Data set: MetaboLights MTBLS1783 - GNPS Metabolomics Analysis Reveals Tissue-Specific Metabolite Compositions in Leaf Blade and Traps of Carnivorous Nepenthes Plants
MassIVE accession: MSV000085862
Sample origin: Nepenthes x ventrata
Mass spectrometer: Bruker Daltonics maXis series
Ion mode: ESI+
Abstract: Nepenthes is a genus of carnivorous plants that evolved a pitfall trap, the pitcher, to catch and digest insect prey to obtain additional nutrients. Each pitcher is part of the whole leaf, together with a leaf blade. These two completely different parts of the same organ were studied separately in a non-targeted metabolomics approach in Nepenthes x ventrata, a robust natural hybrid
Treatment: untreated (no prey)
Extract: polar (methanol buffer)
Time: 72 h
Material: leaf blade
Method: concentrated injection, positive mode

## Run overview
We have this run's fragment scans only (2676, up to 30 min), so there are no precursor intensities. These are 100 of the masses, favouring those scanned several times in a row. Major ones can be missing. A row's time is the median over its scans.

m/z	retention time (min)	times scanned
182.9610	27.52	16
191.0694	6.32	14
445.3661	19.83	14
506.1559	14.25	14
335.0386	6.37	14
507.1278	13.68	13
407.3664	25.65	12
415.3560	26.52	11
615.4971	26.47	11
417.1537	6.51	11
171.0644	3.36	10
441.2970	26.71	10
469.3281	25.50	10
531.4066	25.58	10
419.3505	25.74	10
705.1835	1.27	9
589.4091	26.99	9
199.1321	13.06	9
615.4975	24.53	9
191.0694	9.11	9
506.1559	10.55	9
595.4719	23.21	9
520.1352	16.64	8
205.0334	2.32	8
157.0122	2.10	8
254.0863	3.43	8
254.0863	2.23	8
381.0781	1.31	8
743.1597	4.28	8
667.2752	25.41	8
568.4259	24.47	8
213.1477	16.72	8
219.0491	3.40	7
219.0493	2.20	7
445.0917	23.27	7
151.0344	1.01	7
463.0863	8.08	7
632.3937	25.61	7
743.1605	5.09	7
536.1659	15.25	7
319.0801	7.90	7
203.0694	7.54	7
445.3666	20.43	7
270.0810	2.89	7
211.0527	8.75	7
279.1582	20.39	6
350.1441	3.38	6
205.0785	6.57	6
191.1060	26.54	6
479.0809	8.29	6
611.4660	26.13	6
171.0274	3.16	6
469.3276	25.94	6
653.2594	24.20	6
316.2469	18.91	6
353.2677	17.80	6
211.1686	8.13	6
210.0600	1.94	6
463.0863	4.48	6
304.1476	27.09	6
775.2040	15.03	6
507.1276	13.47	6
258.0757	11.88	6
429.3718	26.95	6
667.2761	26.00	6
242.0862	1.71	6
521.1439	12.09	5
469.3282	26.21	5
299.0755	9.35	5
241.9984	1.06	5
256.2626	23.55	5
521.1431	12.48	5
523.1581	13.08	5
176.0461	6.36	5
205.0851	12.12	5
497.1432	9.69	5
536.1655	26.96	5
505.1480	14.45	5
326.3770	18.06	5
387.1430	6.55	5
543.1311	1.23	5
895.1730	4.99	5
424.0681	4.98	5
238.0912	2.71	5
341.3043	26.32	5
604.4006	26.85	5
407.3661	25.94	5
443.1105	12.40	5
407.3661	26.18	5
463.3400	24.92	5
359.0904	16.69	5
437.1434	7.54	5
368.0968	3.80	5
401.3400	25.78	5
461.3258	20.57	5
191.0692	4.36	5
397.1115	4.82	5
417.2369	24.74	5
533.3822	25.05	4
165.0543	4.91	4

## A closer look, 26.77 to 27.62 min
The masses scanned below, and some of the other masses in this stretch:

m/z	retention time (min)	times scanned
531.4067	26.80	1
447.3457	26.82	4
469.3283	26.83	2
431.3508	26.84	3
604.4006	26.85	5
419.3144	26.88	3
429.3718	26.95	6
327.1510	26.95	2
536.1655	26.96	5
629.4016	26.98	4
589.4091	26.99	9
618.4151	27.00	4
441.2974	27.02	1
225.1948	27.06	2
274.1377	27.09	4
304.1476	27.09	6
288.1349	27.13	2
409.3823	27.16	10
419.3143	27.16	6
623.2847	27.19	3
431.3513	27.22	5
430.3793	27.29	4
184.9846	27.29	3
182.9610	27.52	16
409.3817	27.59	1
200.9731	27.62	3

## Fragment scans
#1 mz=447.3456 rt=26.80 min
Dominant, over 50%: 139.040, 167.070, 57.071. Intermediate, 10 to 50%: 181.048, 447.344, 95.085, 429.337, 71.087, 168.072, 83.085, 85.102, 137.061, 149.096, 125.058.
Composition C28H47O4+; not identified further. Estimated probability 0.95.
Fragment ions: m/z 83.085 C6H11+; m/z 95.085 C7H11+; m/z 139.040 C7H7O3+; m/z 149.096 C10H13O+; m/z 167.070 C9H11O3+; m/z 429.337 C28H45O3+ (loss of H2O); m/z 447.344 precursor

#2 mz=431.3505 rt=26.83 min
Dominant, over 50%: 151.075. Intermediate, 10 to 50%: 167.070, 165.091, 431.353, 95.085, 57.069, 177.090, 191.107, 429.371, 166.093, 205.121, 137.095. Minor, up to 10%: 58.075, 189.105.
Composition C28H47O3+; not identified further. Estimated probability 0.92.
Fragment ions: m/z 57.069 C4H9+; m/z 95.085 C7H11+; m/z 151.075 C9H11O2+; m/z 165.091 C10H13O2+; m/z 167.070 C9H11O3+; m/z 177.090 C11H13O2+; m/z 191.107 C12H15O2+; m/z 431.353 precursor

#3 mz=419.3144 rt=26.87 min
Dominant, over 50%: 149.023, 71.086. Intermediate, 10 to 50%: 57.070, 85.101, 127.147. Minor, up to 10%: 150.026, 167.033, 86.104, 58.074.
Precursor ion composition C26H43O4+; no structure assigned.
Fragment ions: m/z 57.070 C4H9+; m/z 71.086 C5H11+; m/z 85.101 C6H13+; m/z 127.147 C9H19+; m/z 149.023 C8H5O3+; m/z 167.033 C8H7O4+

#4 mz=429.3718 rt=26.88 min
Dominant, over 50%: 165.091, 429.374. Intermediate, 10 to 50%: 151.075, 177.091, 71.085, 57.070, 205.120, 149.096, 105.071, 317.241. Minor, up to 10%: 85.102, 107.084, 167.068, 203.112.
Composition C29H49O2+; not identified further. Estimated probability 0.99.
Fragment ions: m/z 57.070 C4H9+; m/z 71.085 C5H11+; m/z 85.102 C6H13+; m/z 105.071 C8H9+; m/z 149.096 C10H13O+; m/z 151.075 C9H11O2+; m/z 165.091 C10H13O2+; m/z 177.091 C11H13O2+; m/z 429.374 precursor

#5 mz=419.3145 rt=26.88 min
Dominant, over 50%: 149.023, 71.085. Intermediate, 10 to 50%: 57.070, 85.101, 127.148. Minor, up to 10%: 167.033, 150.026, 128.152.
[M+H]+ of Diisononyl phthalate (C26H42O4); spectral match. C(=O)(OCCCCCCC(C)C)c1ccccc1C(=O)OCCCCCCC(C)C The isomer Maxacalcitol (C=C1C(=CC=C2CCCC3(C)C2CCC3C(C)OCCC(C)(C)O)CC(O)CC1O) fits about as well. Belongs to Benzene and substituted derivatives.
Fragment ions: m/z 57.070 C4H9+; m/z 71.085 C5H11+; m/z 85.101 C6H13+; m/z 149.023 C8H5O3+

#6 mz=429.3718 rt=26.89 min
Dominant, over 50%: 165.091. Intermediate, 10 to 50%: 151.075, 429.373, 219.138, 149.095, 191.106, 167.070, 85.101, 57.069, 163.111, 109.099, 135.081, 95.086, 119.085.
Composition C29H49O2+; not identified further. Estimated probability 0.96.
Fragment ions: m/z 85.101 C6H13+; m/z 95.086 C7H11+; m/z 119.085 C9H11+; m/z 135.081 C9H11O+; m/z 149.095 C10H13O+; m/z 151.075 C9H11O2+; m/z 163.111 C11H15O+; m/z 165.091 C10H13O2+; m/z 191.106 C12H15O2+; m/z 219.138 C14H19O2+; m/z 429.373 precursor

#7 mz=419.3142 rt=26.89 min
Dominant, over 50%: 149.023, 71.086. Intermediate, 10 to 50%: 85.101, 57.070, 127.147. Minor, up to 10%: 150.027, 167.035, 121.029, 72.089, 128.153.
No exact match. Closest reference: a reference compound, CC(CC(=O)OCC=CCO)C1CCC2C3CCC4CC(O)CCC4(C)C3CCC12C ([M+H]+ 433.3312), shifted by -14.0157 (-CH2). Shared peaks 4, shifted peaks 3. Ion C26H43O4+, neutral C26H42O4. Most simply one CH2 fewer (demethylated form or lower homolog), position undetermined. The scaffold is a hypothesis.
Fragment ions: m/z 57.070 C4H9+; m/z 71.086 C5H11+; m/z 85.101 C6H13+; m/z 121.029 C7H5O2+; m/z 127.147 C9H19+; m/z 149.023 C8H5O3+; m/z 167.035 C8H7O4+

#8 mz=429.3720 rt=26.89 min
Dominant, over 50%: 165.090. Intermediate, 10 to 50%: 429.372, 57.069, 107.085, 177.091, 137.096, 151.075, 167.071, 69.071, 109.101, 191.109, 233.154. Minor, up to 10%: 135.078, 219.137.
Composition C29H49O2+; not identified further. Estimated probability 0.94.
Fragment ions: m/z 57.069 C4H9+; m/z 107.085 C8H11+; m/z 109.101 C8H13+; m/z 137.096 C9H13O+; m/z 151.075 C9H11O2+; m/z 165.090 C10H13O2+; m/z 177.091 C11H13O2+; m/z 219.137 C14H19O2+; m/z 233.154 C15H21O2+; m/z 429.372 precursor

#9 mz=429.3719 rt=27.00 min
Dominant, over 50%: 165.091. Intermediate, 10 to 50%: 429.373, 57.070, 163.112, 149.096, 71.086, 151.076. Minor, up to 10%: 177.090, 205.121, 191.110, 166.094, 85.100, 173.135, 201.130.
Composition C29H49O2+; not identified further. Estimated probability 0.98. Class: Prenol lipids.
Chance of each structure for C29H48O2 [M+H]+: Cc1c(C)c2c(c(C)c1O)CCC(C)(C=CCC(C)CCCC(C)CCCC(C)C)O2 0.26; something else 0.74
Fragment ions: m/z 57.070 C4H9+; m/z 71.086 C5H11+; m/z 149.096 C10H13O+; m/z 151.076 C9H11O2+; m/z 163.112 C11H15O+; m/z 165.091 C10H13O2+; m/z 177.090 C11H13O2+; m/z 429.373 precursor

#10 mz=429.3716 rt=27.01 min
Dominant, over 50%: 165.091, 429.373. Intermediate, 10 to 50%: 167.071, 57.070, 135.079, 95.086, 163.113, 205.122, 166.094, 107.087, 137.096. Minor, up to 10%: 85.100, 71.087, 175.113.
Composition C29H49O2+; not identified further. Estimated probability 0.98.
Fragment ions: m/z 57.070 C4H9+; m/z 85.100 C6H13+; m/z 95.086 C7H11+; m/z 137.096 C9H13O+; m/z 165.091 C10H13O2+; m/z 205.122 C13H17O2+; m/z 429.373 precursor

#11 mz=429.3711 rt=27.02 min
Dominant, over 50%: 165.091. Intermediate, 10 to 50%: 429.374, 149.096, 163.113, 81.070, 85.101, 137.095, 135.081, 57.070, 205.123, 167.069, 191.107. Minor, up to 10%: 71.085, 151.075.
Composition C29H49O2+; not identified further. Estimated probability 0.99.
Fragment ions: m/z 57.070 C4H9+; m/z 71.085 C5H11+; m/z 81.070 C6H9+; m/z 85.101 C6H13+; m/z 135.081 C9H11O+; m/z 149.096 C10H13O+; m/z 151.075 C9H11O2+; m/z 165.091 C10H13O2+; m/z 191.107 C12H15O2+; m/z 205.123 C13H17O2+; m/z 429.374 precursor

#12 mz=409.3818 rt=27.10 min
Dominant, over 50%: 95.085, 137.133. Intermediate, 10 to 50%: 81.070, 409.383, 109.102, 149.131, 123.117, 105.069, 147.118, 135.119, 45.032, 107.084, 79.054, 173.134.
Composition C30H49+; not identified further. Estimated probability 1.00.
Fragment ions: m/z 79.054 C6H7+; m/z 81.070 C6H9+; m/z 95.085 C7H11+; m/z 105.069 C8H9+; m/z 109.102 C8H13+; m/z 123.117 C9H15+; m/z 137.133 C10H17+; m/z 147.118 C11H15+; m/z 409.383 precursor

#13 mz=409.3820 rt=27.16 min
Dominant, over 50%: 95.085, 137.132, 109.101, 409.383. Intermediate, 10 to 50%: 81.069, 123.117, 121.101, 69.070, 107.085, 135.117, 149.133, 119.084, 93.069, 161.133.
Composition C30H49+; not identified further. Estimated probability 1.00.
Fragment ions: m/z 69.070 C5H9+; m/z 81.069 C6H9+; m/z 93.069 C7H9+; m/z 95.085 C7H11+; m/z 107.085 C8H11+; m/z 109.101 C8H13+; m/z 121.101 C9H13+; m/z 123.117 C9H15+; m/z 135.117 C10H15+; m/z 137.132 C10H17+; m/z 149.133 C11H17+; m/z 161.133 C12H17+; m/z 409.383 precursor

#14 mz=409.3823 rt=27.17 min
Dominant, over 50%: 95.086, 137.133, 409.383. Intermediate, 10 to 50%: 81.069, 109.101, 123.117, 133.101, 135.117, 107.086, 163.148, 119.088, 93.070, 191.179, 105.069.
Composition C30H49+; not identified further. Estimated probability 1.00.
Fragment ions: m/z 81.069 C6H9+; m/z 93.070 C7H9+; m/z 95.086 C7H11+; m/z 105.069 C8H9+; m/z 107.086 C8H11+; m/z 109.101 C8H13+; m/z 123.117 C9H15+; m/z 133.101 C10H13+; m/z 135.117 C10H15+; m/z 137.133 C10H17+; m/z 163.148 C12H19+; m/z 191.179 C14H23+; m/z 409.383 precursor

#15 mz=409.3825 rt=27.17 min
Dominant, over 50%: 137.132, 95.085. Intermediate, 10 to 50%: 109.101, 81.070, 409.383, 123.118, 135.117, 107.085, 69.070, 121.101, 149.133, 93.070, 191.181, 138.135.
Composition C30H49+; not identified further. Estimated probability 1.00.
Fragment ions: m/z 69.070 C5H9+; m/z 81.070 C6H9+; m/z 93.070 C7H9+; m/z 95.085 C7H11+; m/z 107.085 C8H11+; m/z 109.101 C8H13+; m/z 121.101 C9H13+; m/z 123.118 C9H15+; m/z 135.117 C10H15+; m/z 137.132 C10H17+; m/z 409.383 precursor

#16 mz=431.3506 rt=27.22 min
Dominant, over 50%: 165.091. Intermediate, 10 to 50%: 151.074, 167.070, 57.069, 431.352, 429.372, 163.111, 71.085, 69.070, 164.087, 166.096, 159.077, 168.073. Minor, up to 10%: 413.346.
Composition C28H47O3+; not identified further. Estimated probability 0.98.
Fragment ions: m/z 57.069 C4H9+; m/z 69.070 C5H9+; m/z 71.085 C5H11+; m/z 163.111 C11H15O+; m/z 165.091 C10H13O2+; m/z 167.070 C9H11O3+; m/z 431.352 precursor

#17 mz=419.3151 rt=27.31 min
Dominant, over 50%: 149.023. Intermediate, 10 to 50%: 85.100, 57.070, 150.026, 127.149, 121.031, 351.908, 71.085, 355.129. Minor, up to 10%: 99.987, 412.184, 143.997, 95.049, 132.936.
Composition C26H43O4+; not identified further. Estimated probability 0.99. Class: Benzene and substituted derivatives.
Fragment ions: m/z 57.070 C4H9+; m/z 71.085 C5H11+; m/z 95.049 C6H7O+; m/z 127.149 C9H19+; m/z 149.023 C8H5O3+

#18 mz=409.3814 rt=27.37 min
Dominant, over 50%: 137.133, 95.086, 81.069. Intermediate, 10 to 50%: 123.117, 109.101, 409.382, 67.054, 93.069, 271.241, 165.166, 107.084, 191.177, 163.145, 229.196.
Composition C30H49+; not identified further. Estimated probability 1.00.
Fragment ions: m/z 67.054 C5H7+; m/z 81.069 C6H9+; m/z 93.069 C7H9+; m/z 95.086 C7H11+; m/z 109.101 C8H13+; m/z 123.117 C9H15+; m/z 137.133 C10H17+; m/z 271.241 C20H31+; m/z 409.382 precursor

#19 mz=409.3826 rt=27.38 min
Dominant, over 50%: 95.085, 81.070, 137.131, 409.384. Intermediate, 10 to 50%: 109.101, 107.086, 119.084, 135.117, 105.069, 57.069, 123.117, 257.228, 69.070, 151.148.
Composition C30H49+; not identified further. Estimated probability 1.00.
Fragment ions: m/z 57.069 C4H9+; m/z 69.070 C5H9+; m/z 81.070 C6H9+; m/z 95.085 C7H11+; m/z 105.069 C8H9+; m/z 107.086 C8H11+; m/z 109.101 C8H13+; m/z 123.117 C9H15+; m/z 135.117 C10H15+; m/z 151.148 C11H19+; m/z 409.384 precursor

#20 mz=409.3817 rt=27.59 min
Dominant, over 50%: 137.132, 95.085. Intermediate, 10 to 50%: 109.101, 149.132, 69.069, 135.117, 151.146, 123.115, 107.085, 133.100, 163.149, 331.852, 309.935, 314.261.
Composition C30H49+; not identified further. Estimated probability 0.98.
Fragment ions: m/z 69.069 C5H9+; m/z 95.085 C7H11+; m/z 107.085 C8H11+; m/z 109.101 C8H13+; m/z 135.117 C10H15+; m/z 137.132 C10H17+; m/z 149.132 C11H17+; m/z 163.149 C12H19+

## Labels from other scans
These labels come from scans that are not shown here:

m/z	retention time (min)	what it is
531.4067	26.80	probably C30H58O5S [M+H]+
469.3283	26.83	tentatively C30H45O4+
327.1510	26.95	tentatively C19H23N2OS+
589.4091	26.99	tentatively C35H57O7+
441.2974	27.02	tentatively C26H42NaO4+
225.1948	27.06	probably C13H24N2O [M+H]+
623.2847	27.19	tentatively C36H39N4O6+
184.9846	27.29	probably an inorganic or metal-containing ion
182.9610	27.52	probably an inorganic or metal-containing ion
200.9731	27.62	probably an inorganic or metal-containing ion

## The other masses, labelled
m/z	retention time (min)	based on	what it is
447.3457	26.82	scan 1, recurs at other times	C28H47O4+ (perhaps background, or a peak's tail)
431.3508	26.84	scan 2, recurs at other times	C28H47O3+ (perhaps background, or a peak's tail)
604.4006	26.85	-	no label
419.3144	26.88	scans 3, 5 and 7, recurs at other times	putatively Diisononyl phthalate or an isomer, C26H42O4 [M+H]+, usually a lab contaminant (perhaps background, or a peak's tail)
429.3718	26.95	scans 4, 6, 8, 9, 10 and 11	C29H49O2+
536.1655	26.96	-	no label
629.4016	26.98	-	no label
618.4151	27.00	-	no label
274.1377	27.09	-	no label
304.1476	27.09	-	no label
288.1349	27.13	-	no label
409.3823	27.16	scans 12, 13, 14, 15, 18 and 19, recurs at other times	C30H49+ (perhaps background, or a peak's tail)
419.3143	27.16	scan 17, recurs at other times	C26H43O4+ (perhaps background, or a peak's tail)
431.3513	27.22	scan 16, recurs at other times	C28H47O3+ (perhaps background, or a peak's tail)
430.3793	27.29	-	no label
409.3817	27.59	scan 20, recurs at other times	C30H49+ (perhaps background, or a peak's tail)